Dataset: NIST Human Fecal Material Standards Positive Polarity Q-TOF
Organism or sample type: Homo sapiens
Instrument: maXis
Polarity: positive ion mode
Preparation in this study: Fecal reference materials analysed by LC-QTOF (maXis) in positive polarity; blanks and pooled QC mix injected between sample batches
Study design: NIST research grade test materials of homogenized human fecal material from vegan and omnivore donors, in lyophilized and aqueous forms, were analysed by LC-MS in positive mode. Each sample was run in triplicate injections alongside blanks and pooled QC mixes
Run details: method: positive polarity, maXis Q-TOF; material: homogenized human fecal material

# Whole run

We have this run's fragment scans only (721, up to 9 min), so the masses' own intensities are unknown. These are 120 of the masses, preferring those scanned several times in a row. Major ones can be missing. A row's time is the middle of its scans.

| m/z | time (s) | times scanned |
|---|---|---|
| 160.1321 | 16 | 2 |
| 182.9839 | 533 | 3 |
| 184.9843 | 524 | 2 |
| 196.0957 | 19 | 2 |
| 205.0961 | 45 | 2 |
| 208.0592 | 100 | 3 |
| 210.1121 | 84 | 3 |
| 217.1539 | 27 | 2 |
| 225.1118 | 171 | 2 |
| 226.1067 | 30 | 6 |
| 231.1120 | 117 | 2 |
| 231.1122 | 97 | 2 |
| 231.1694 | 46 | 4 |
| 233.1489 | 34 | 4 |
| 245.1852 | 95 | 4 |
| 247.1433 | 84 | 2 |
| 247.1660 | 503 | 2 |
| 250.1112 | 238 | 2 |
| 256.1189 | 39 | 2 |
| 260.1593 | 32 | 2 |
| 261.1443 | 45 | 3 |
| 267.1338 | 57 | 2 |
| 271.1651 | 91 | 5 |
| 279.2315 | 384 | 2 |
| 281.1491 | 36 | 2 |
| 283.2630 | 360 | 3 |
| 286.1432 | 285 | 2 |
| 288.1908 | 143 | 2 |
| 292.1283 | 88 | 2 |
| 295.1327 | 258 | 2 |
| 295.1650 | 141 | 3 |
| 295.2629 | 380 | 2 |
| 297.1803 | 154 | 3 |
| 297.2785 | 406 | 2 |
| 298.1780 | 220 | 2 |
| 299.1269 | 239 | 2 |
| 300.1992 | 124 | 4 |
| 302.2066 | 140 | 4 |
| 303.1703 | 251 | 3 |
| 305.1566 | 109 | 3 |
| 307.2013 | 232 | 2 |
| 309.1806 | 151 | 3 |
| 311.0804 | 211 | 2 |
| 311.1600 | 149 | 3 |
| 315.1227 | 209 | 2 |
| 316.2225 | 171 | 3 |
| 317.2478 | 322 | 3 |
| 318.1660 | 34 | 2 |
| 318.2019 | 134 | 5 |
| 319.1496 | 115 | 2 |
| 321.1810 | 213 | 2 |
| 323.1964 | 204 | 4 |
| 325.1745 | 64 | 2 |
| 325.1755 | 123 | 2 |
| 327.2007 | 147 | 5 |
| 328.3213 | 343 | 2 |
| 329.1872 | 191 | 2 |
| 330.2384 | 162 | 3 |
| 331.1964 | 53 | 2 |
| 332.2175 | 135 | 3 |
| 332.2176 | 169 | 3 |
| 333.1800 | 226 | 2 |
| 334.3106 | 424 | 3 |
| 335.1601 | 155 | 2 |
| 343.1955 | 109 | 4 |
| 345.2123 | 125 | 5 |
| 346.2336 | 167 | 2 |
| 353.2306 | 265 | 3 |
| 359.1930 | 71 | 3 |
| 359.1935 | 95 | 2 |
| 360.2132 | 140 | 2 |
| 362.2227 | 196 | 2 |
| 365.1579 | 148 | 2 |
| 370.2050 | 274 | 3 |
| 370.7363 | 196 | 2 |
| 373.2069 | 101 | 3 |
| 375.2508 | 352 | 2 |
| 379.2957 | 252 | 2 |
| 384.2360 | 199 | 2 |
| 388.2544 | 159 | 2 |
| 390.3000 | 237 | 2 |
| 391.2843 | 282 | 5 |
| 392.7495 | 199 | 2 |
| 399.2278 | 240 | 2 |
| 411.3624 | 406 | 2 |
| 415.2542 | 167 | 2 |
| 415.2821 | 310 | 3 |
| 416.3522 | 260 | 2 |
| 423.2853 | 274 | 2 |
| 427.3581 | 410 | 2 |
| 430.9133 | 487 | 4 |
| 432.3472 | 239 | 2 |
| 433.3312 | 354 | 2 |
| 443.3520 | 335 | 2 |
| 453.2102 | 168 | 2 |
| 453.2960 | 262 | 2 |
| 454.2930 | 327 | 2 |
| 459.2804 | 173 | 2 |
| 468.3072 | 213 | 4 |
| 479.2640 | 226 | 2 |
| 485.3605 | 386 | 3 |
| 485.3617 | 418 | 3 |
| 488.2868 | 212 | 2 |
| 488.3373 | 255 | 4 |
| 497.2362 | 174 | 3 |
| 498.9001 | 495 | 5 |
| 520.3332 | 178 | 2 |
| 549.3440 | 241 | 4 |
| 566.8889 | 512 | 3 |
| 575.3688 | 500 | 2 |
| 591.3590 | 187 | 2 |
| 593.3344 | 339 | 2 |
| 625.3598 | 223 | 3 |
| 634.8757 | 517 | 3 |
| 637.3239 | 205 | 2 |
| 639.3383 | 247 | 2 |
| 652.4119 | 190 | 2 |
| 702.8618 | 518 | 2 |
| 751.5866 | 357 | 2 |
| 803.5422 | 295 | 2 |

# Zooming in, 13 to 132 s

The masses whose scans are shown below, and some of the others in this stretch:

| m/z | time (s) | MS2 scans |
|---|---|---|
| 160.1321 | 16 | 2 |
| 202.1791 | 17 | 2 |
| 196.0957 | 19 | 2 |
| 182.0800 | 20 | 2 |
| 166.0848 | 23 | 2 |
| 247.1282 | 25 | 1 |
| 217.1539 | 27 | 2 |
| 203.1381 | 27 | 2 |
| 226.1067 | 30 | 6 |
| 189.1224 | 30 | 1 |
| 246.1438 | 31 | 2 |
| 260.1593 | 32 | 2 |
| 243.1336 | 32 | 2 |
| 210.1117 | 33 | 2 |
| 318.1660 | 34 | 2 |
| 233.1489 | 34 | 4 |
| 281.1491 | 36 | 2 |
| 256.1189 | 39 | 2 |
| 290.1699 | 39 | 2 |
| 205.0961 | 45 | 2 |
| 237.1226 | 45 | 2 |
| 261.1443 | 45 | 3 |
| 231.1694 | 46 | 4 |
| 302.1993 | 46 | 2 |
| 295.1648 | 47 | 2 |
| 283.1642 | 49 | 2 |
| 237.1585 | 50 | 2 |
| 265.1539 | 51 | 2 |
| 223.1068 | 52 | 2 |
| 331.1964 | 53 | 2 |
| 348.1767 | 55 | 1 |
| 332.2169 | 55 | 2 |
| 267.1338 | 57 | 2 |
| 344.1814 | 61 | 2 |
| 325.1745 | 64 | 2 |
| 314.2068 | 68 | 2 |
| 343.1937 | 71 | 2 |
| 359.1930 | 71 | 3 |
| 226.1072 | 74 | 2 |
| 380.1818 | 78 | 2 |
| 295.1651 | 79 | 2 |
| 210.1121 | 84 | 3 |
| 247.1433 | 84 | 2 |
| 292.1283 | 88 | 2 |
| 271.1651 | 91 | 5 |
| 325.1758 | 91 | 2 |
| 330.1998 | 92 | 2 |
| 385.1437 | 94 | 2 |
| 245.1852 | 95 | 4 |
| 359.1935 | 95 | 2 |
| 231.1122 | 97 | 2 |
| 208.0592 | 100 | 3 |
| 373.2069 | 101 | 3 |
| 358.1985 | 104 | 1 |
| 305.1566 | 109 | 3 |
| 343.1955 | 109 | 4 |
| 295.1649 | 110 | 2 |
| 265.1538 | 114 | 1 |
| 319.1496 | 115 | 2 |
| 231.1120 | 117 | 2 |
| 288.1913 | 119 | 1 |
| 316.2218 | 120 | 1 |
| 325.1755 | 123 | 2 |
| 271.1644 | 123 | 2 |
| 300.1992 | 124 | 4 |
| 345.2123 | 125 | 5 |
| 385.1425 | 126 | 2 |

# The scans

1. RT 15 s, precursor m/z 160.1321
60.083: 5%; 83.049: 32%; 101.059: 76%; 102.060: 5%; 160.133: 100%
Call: Ion formula C8H18NO2+; adduct and structure open.
Fragment ions: 160.133: C8H18NO2+ (precursor); 101.059: C5H9O2+; 83.049: C5H7O+

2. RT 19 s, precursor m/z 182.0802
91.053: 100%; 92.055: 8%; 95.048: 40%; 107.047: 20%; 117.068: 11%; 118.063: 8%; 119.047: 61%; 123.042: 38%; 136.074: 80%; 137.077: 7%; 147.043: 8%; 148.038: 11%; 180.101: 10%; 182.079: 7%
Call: Level 3: C9H11NO3 | [M+H]+ | Tyrosine or isomer | c1cc(CC(N)C(=O)O)ccc1O Ambiguous: 3-Hydroxyphenylalanine (NC(Cc1cccc(O)c1)C(=O)O) fits too. Class: Organic acids and derivatives / Carboxylic acids and derivatives.
Fragment ions: 182.079: C9H12NO3+ (precursor); 147.043: C9H7O2+; 136.074: C8H10NO+; 123.042: C7H7O2+; 119.047: C8H7O+; 118.063: C8H8N+; 107.047: C7H7O+; 95.048: C6H7O+; 91.053: C7H7+

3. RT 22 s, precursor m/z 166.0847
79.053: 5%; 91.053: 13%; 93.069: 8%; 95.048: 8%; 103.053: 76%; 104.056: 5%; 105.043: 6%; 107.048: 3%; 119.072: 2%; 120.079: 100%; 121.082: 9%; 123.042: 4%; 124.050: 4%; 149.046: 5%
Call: Level 2: Phenylalanine | C9H11NO2 | [M+H]+ | NC(Cc1ccccc1)C(=O)O. Class: Carboxylic acids and derivatives.
Fragment ions: 107.048: C7H7O+; 103.053: C8H7+; 95.048: C6H7O+; 93.069: C7H9+ from *Cc1ccccc1; 91.053: C7H7+ benzyl/tropylium; 79.053: C6H7+ from *c1ccccc1

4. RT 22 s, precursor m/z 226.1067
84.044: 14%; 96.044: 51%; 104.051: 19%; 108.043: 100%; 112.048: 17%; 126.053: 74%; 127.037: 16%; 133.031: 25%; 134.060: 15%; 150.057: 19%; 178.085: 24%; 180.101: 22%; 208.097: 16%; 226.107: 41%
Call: C11H16NO4+; most likely C11H15NO4 as [M+H]+. No structure assigned.
Fragment ions: 226.107: C11H16NO4+ (precursor); 180.101: C10H14NO2+; 178.085: C10H12NO2+; 127.037: C6H7O3+; 126.053: C6H8NO2+; 108.043: C6H6NO+; 96.044: C5H6NO+; 84.044: C4H6NO+

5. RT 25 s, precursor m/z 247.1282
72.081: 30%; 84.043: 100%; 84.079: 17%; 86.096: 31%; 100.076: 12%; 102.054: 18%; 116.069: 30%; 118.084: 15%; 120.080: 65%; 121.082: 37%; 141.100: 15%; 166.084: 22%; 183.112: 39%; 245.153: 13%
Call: C10H19N2O5+; most likely C10H18N2O5 as [M+H]+. No structure assigned. Class: Carboxylic acids and derivatives.
Candidates for C10H18N2O5 [M+H]+, with the chance of each: H-glu-val-oh, CC(C)C(NC(=O)C(N)CCC(=O)O)C(=O)O 0.44; gamma-glutamylvaline, CC(C)C(NC(=O)CCC(N)C(=O)O)C(=O)O 0.05; 4-amino-5-[[(1S)-1-carboxybutyl]amino]-5-oxopentanoic acid, CCCC(NC(=O)C(N)CCC(=O)O)C(=O)O 0.04; other 0.47
Fragment ions: 183.112: C9H15N2O2+; 166.084: C9H12NO2+; 141.100: C7H13N2O+; 118.084: C5H12NO2+; 116.069: C5H10NO2+; 102.054: C4H8NO2+; 100.076: C5H10NO+; 86.096: C5H12N+; 84.079: C5H10N+; 84.043: C4H6NO+; 72.081: C4H10N+

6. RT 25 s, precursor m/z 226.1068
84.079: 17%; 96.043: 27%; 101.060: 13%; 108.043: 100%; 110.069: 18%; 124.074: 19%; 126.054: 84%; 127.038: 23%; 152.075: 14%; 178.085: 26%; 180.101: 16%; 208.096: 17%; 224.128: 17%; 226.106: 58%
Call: C11H16NO4+; most likely C11H15NO4 as [M+H]+. No structure assigned.
Fragment ions: 226.106: C11H16NO4+ (precursor); 208.096: C11H14NO3+; 180.101: C10H14NO2+; 178.085: C10H12NO2+; 127.038: C6H7O3+; 126.054: C6H8NO2+; 124.074: C7H10NO+; 108.043: C6H6NO+; 101.060: C5H9O2+; 96.043: C5H6NO+; 84.079: C5H10N+

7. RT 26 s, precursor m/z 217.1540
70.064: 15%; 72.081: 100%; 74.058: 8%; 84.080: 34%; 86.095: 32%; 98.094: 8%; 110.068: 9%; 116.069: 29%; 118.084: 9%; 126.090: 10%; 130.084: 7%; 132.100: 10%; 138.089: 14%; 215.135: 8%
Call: C10H21N2O3+; most likely C10H20N2O3 as [M+H]+. No structure assigned. Class: Carboxylic acids and derivatives.
Fragment ions: 132.100: C6H14NO2+; 130.084: C6H12NO2+; 126.090: C7H12NO+; 118.084: C5H12NO2+; 116.069: C5H10NO2+; 98.094: C6H12N+; 86.095: C5H12N+; 84.080: C5H10N+; 72.081: C4H10N+; 70.064: C4H8N+

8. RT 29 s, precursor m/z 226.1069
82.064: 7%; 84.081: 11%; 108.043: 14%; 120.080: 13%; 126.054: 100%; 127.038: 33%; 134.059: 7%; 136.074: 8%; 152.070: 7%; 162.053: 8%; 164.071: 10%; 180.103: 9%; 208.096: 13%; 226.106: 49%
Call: C11H16NO4+; most likely C11H15NO4 as [M+H]+. No structure assigned.
Fragment ions: 226.106: C11H16NO4+ (precursor); 208.096: C11H14NO3+; 162.053: C9H8NO2+; 152.070: C8H10NO2+; 136.074: C8H10NO+; 134.059: C8H8NO+; 127.038: C6H7O3+; 126.054: C6H8NO2+; 108.043: C6H6NO+; 84.081: C5H10N+; 82.064: C5H8N+

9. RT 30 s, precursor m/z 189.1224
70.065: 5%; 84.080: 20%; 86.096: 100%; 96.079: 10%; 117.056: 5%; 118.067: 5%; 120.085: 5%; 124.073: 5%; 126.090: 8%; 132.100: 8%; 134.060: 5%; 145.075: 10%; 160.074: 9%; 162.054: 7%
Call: C8H17N2O3+; most likely C8H16N2O3 as [M+H]+. No structure assigned. Class: Carboxylic acids and derivatives.
Fragment ions: 132.100: C6H14NO2+; 126.090: C7H12NO+; 96.079: C6H10N+; 86.096: C5H12N+; 84.080: C5H10N+; 70.065: C4H8N+

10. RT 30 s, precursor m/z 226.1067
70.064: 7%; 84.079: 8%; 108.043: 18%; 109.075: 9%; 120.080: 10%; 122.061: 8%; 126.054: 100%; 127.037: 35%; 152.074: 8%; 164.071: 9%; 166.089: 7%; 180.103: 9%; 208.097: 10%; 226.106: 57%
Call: Ion formula C11H16NO4+; adduct and structure open.
Fragment ions: 226.106: C11H16NO4+ (precursor); 127.037: C6H7O3+; 126.054: C6H8NO2+; 108.043: C6H6NO+; 84.079: C5H10N+; 70.064: C4H8N+

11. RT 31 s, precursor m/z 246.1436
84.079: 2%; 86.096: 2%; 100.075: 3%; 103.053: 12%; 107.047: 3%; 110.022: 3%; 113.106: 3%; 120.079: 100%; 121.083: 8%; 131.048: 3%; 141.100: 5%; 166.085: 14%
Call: C10H20N3O4+; most likely C10H19N3O4 as [M+H]+. No structure assigned. Class: Carboxylic acids and derivatives.
Candidates for C10H19N3O4 [M+H]+, with the chance of each: Asn-Leu, CC(C)CC(NC(=O)C(N)CC(N)=O)C(=O)O 0.27; other 0.73
Fragment ions: 166.085: C9H12NO2+; 141.100: C7H13N2O+; 103.053: C8H7+

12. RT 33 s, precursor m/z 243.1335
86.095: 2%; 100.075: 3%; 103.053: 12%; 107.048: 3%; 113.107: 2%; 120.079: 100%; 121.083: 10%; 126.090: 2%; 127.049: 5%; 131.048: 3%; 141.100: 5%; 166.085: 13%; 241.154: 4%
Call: Ion formula C11H19N2O4+; adduct and structure open. Class: Carboxylic acids and derivatives.
Fragment ions: 166.085: C9H12NO2+; 141.100: C7H13N2O+; 127.049: C5H7N2O2+; 103.053: C8H7+

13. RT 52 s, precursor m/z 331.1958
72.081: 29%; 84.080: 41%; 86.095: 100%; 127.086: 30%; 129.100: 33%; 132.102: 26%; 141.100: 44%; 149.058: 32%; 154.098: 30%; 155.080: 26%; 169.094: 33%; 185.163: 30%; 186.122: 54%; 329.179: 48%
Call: C14H27N4O5+; most likely C14H26N4O5 as [M+H]+. No structure assigned.
Fragment ions: 186.122: C8H16N3O2+; 185.163: C10H21N2O+; 155.080: C7H11N2O2+; 149.058: C9H9O2+; 141.100: C7H13N2O+; 132.102: C6H14NO2+; 129.100: C6H13N2O+; 127.086: C6H11N2O+; 86.095: C5H12N+; 84.080: C5H10N+

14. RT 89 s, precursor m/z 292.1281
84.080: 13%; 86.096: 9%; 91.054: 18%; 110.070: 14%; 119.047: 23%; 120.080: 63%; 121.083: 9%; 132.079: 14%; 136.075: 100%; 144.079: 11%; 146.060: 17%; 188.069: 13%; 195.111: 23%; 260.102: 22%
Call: Ion formula C14H18N3O4+; adduct and structure open. Class: Carboxylic acids and derivatives.
Fragment ions: 260.102: C13H14N3O3+; 195.111: C10H15N2O2+; 188.069: C11H10NO2+; 144.079: C10H10N+; 136.075: C8H10NO+; 132.079: C9H10N+; 119.047: C8H7O+; 110.070: C5H8N3+; 91.054: C7H7+; 86.096: C5H12N+; 84.080: C5H10N+

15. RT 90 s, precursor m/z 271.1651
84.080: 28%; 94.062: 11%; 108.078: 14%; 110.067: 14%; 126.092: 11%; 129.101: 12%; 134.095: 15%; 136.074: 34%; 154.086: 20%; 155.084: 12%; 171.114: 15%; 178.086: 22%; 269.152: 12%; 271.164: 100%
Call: Best ion formula, uncertain: C13H23N2O4+. This scan alone may not settle the call.

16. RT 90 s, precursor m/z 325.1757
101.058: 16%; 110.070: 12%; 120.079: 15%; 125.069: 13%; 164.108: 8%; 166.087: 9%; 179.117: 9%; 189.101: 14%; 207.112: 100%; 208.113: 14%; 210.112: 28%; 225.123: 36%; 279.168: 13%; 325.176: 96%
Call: Mass differences fit CH2O2 to 279.168.

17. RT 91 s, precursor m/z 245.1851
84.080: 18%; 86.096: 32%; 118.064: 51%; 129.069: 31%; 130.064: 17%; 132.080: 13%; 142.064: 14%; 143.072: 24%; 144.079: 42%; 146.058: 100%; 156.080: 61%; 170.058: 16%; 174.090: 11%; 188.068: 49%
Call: Best ion formula, uncertain: C12H25N2O3+. This scan alone may not settle the call. Much of the strong signal is not assigned to this ion.

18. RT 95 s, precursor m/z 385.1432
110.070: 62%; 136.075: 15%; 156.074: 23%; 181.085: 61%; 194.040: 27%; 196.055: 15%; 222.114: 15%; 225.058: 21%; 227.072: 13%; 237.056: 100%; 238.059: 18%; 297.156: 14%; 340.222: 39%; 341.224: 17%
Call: Best ion formula, uncertain: C17H25N2O6S+. This scan alone may not settle the call.
Fragment ions: 297.156: C15H23NO5+•; 237.056: C12H13O3S+; 227.072: C11H15O3S+; 225.058: C14H11NS+•; 222.114: C9H20NO3S+; 196.055: C10H12O2S+•; 181.085: C10H13O3+; 136.075: C8H10NO+

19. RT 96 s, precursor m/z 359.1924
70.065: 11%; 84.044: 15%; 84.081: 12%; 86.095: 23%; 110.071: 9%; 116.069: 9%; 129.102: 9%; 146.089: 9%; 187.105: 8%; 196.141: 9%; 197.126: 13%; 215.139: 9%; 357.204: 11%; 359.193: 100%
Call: Low-mass fragments fit 116.069 C5H10NO2+, 86.095 C5H12N+, 84.081 C5H10N+, 84.044 C4H6NO+, 70.065 C4H8N+.

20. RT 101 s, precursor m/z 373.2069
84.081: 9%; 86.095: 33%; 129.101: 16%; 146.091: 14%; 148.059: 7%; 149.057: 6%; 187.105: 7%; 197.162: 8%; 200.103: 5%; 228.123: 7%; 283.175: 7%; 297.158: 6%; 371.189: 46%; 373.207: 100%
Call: C16H29N4O6+; most likely C16H28N4O6 as [M+H]+. No structure assigned. This scan alone may not settle the call.
Fragment ions: 373.207: C16H29N4O6+ (precursor); 283.175: C13H23N4O3+; 228.123: C14H16N2O+•; 187.105: C8H15N2O3+; 149.057: C7H7N3O+•; 148.059: C5H10NO4+; 146.091: C5H12N3O2+; 129.101: C6H13N2O+; 86.095: C5H12N+

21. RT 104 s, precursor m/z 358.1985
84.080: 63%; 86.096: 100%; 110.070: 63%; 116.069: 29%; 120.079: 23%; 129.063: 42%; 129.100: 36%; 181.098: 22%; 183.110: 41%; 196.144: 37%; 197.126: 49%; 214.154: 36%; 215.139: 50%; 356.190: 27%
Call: Best ion formula, uncertain: C16H28N3O6+. This spectrum alone may not be enough to confirm it.
Candidates for C16H27N3O6 [M+H]+, with the chance of each: Ile-Glu-Pro, CCC(C)C(N)C(=O)NC(CCC(=O)O)C(=O)N1CCCC1C(=O)O 0.14; Leu-Glu-Pro, CC(C)CC(N)C(=O)NC(CCC(=O)O)C(=O)N1CCCC1C(=O)O 0.04; other 0.82
Fragment ions: 215.139: C13H17N3+•; 214.154: C10H20N3O2+; 197.126: C10H17N2O2+; 196.144: C10H18N3O+; 183.110: C9H15N2O2+; 129.100: C6H13N2O+; 116.069: C5H10NO2+; 110.070: C5H8N3+; 86.096: C5H12N+; 84.080: C5H10N+

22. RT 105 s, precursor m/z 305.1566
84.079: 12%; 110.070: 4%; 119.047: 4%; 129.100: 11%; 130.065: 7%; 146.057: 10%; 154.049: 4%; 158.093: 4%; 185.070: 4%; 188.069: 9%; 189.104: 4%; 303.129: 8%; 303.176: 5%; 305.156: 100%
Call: Low-mass fragments fit 154.049 C7H8NO3+, 84.079 C5H10N+.

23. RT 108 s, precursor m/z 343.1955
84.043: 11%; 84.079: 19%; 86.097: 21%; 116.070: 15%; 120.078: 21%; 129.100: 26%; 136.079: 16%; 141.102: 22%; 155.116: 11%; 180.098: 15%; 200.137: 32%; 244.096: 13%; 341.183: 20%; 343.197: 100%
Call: C15H27N4O5+; most likely C15H26N4O5 as [M+H]+. No structure assigned. This scan alone may not settle the call.
Candidates for C15H26N4O5 [M+H]+, with the chance of each: Asn-Ile-Pro, CCC(C)C(NC(=O)C(N)CC(N)=O)C(=O)N1CCCC1C(=O)O 0.11; Asn-Leu-Pro, CC(C)CC(NC(=O)C(N)CC(N)=O)C(=O)N1CCCC1C(=O)O 0.03; other 0.86
Fragment ions: 343.197: C15H27N4O5+ (precursor); 200.137: C9H18N3O2+; 155.116: C8H15N2O+; 129.100: C6H13N2O+; 116.070: C5H10NO2+; 86.097: C5H12N+; 84.079: C5H10N+; 84.043: C4H6NO+

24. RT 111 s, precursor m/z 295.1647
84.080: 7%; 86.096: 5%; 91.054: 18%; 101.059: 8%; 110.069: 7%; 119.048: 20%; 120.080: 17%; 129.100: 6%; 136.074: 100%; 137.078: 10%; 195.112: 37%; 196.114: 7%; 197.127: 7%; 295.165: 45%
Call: Likely H-Tyr-Leu-OH, CC(C)CC(NC(=O)C(N)Cc1ccc(O)cc1)C(=O)O or a close isomer (C15H22N2O4, [M+H]+). Class: Carboxylic acids and derivatives.
Fragment ions: 295.165: C15H23N2O4+ (precursor); 197.127: C10H17N2O2+; 195.112: C10H15N2O2+; 136.074: C8H10NO+; 129.100: C6H13N2O+; 119.048: C8H7O+; 101.059: C5H9O2+; 91.054: C7H7+; 86.096: C5H12N+; 84.080: C5H10N+

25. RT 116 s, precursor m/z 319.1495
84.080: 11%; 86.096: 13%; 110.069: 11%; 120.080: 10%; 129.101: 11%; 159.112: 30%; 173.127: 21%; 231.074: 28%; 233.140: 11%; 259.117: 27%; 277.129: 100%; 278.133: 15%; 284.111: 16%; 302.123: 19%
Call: Best ion formula, uncertain: C14H19N6O3+. This scan alone may not settle the call.
Fragment ions: 302.123: C14H16N5O3+; 284.111: C14H14N5O2+; 259.117: C13H15N4O2+; 231.074: C12H11N2O3+; 159.112: C7H15N2O2+; 129.101: C6H13N2O+; 110.069: C5H8N3+; 86.096: C5H12N+; 84.080: C5H10N+

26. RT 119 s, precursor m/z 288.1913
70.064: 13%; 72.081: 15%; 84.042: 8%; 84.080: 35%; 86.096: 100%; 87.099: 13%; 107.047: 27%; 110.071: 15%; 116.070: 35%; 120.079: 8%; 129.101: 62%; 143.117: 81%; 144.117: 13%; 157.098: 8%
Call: C13H26N3O4+; most likely C13H25N3O4 as [M+H]+. No structure assigned.
Candidates for C13H25N3O4 [M+H]+, with the chance of each: Gly-Ile-Val, CCC(C)C(NC(=O)CN)C(=O)NC(C(=O)O)C(C)C 0.21; Gly-Leu-Val, CC(C)CC(NC(=O)CN)C(=O)NC(C(=O)O)C(C)C 0.11; Gly-Val-Leu, CC(C)CC(NC(=O)C(NC(=O)CN)C(C)C)C(=O)O 0.09; Gly-Val-Ile, CCC(C)C(NC(=O)C(NC(=O)CN)C(C)C)C(=O)O 0.05; other 0.54
Fragment ions: 143.117: C7H15N2O+; 129.101: C6H13N2O+; 116.070: C5H10NO2+; 110.071: C5H8N3+; 107.047: C7H7O+; 86.096: C5H12N+; 84.080: C5H10N+; 84.042: C4H6NO+; 72.081: C4H10N+; 70.064: C4H8N+

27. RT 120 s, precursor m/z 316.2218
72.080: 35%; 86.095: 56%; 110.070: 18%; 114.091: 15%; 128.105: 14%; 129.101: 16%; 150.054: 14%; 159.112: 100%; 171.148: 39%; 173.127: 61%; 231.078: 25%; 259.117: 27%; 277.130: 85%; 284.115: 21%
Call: Best ion formula, uncertain: C15H30N3O4+.
Fragment ions: 173.127: C8H17N2O2+; 171.148: C9H19N2O+; 159.112: C7H15N2O2+; 150.054: C8H8NO2+; 129.101: C6H13N2O+; 128.105: C7H14NO+; 114.091: C6H12NO+; 110.070: C5H8N3+; 86.095: C5H12N+; 72.080: C4H10N+

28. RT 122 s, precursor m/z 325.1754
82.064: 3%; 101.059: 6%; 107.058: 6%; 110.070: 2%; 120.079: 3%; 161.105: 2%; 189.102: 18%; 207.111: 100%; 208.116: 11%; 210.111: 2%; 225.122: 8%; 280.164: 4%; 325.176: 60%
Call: Ranked ion formulas (unconfirmed): C16H25N2O5+ 0.53. The first would be C16H24N2O5 as [M+H]+. Under C16H25N2O5+: peaks explained: 225.122 C11H17N2O3+, 207.111 C11H15N2O2+, 189.102 C11H13N2O+, 107.058 C6H7N2+, 101.059 C5H9O2+.

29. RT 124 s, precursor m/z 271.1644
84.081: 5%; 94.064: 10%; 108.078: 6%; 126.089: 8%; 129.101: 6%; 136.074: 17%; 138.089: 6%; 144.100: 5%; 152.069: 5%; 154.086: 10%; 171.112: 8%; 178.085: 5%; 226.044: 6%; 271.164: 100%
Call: C13H23N2O4+; most likely C13H22N2O4 as [M+H]+. No structure assigned.
Candidates for C13H22N2O4 [M+H]+, with the chance of each: O=C(O)CCCCN=CCC=NCCCCC(=O)O (in silico) 0.10; other 0.90
Fragment ions: 271.164: C13H23N2O4+ (precursor); 178.085: C10H12NO2+; 171.112: C8H15N2O2+; 152.069: C8H10NO2+; 144.100: C7H14NO2+; 136.074: C8H10NO+; 129.101: C6H13N2O+; 126.089: C7H12NO+; 94.064: C6H8N+; 84.081: C5H10N+

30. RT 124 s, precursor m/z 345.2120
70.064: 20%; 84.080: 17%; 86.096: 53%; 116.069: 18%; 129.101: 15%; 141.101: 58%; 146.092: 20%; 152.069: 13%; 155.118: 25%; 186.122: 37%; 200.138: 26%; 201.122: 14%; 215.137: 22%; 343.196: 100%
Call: C15H29N4O5+; most likely C15H28N4O5 as [M+H]+. No structure assigned.
Fragment ions: 215.137: C10H19N2O3+; 201.122: C9H17N2O3+; 200.138: C9H18N3O2+; 186.122: C8H16N3O2+; 155.118: C8H15N2O+; 152.069: C8H10NO2+; 146.092: C5H12N3O2+; 141.101: C7H13N2O+; 129.101: C6H13N2O+; 116.069: C5H10NO2+; 86.096: C5H12N+; 84.080: C5H10N+; 70.064: C4H8N+

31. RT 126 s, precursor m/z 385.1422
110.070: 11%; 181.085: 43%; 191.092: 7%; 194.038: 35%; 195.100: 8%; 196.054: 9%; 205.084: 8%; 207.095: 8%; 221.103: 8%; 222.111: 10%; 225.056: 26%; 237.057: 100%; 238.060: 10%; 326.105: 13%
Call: C17H25N2O6S+; most likely C17H24N2O6S as [M+H]+. No structure assigned.
Fragment ions: 326.105: C15H20NO5S+; 237.057: C12H13O3S+; 225.056: C11H13O3S+; 222.111: C12H16NO3+; 207.095: C7H15N2O5+; 205.084: C12H13O3+; 195.100: C11H15O3+; 194.038: C10H10O2S+•; 181.085: C10H13O3+

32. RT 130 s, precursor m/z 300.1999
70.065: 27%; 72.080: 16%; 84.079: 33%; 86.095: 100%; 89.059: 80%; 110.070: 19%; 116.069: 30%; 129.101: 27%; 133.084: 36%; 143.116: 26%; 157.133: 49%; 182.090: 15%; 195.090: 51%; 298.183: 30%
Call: Low-mass fragments fit 157.133 C8H17N2O+, 110.070 C5H8N3+, 89.059 C4H9O2+, 86.095 C5H12N+, 84.079 C5H10N+, 72.080 C4H10N+, 70.065 C4H8N+.

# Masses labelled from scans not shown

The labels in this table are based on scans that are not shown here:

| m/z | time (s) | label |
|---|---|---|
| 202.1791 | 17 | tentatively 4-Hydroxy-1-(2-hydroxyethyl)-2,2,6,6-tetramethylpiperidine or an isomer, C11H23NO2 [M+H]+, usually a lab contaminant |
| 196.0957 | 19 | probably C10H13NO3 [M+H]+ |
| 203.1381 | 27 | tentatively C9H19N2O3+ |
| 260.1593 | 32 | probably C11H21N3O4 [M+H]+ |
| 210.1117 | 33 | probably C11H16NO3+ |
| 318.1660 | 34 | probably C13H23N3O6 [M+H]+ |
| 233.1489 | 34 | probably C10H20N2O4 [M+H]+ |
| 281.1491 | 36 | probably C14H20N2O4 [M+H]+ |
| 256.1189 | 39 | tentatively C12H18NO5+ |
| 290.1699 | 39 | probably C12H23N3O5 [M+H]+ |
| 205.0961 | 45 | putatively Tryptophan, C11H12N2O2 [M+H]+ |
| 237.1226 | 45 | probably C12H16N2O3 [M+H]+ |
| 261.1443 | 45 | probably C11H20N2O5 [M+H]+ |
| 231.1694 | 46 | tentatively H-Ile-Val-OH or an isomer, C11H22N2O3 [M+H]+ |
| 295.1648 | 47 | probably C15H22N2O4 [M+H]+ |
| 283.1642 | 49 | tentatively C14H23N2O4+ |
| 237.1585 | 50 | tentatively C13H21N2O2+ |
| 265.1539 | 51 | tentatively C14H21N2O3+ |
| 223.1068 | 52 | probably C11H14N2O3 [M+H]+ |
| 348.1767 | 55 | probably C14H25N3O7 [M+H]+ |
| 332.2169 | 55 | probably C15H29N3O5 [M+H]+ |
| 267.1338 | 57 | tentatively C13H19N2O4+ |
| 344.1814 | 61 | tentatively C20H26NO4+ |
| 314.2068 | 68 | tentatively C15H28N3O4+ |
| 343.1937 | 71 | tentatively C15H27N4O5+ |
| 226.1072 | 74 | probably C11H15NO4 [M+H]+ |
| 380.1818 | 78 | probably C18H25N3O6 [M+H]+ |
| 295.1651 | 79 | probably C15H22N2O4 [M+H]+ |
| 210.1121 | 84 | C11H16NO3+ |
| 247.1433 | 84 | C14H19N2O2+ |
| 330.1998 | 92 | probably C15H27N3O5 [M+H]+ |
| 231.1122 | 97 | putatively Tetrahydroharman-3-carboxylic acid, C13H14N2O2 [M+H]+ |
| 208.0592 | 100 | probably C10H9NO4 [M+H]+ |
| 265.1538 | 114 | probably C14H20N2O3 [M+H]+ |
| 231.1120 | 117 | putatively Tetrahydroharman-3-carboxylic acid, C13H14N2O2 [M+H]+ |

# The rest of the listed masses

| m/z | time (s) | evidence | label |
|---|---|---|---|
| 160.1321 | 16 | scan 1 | C8H18NO2+ |
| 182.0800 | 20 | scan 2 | tentatively Tyrosine or an isomer, C9H11NO3 [M+H]+ |
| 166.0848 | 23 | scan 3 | putatively Phenylalanine, C9H11NO2 [M+H]+ |
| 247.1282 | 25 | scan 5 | probably C10H18N2O5 [M+H]+ |
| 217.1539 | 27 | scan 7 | probably C10H20N2O3 [M+H]+ |
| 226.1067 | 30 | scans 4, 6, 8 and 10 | probably C11H15NO4 [M+H]+ |
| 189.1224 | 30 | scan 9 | probably C8H16N2O3 [M+H]+ |
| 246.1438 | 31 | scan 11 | probably C10H19N3O4 [M+H]+ |
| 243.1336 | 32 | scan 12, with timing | probably [M+H-NH3]+ of the molecule that gives 260.1593 (C11H21N3O4) |
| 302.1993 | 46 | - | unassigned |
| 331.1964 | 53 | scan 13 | probably C14H26N4O5 [M+H]+ |
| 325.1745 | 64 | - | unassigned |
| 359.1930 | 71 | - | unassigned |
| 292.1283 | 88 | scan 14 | C14H18N3O4+ |
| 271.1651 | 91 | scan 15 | tentatively C13H23N2O4+ |
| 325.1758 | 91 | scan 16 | unassigned |
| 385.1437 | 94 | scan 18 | tentatively C17H25N2O6S+ |
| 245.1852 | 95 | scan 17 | tentatively C12H25N2O3+ (the spectrum may be mixed) |
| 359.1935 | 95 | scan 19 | unassigned |
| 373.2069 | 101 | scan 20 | probably C16H28N4O6 [M+H]+ |
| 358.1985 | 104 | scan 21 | tentatively C16H28N3O6+ |
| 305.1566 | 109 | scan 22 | unassigned |
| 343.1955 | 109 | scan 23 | probably C15H26N4O5 [M+H]+ |
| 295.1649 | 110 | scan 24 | likely H-Tyr-Leu-OH or an isomer, C15H22N2O4 [M+H]+ |
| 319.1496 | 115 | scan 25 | tentatively C14H19N6O3+ |
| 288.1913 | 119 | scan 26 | probably C13H25N3O4 [M+H]+ |
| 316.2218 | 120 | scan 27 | tentatively C15H30N3O4+ |
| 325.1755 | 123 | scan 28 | unassigned |
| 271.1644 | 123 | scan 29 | probably C13H22N2O4 [M+H]+ |
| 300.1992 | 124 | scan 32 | unassigned |
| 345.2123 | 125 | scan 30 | probably C15H28N4O5 [M+H]+ |
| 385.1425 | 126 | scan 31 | probably C17H24N2O6S [M+H]+ |

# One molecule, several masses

- At 32 s, 2 masses probably come from one molecule, C11H21N3O4: 260.1593 [M+H]+ and 243.1336 [M+H-NH3]+.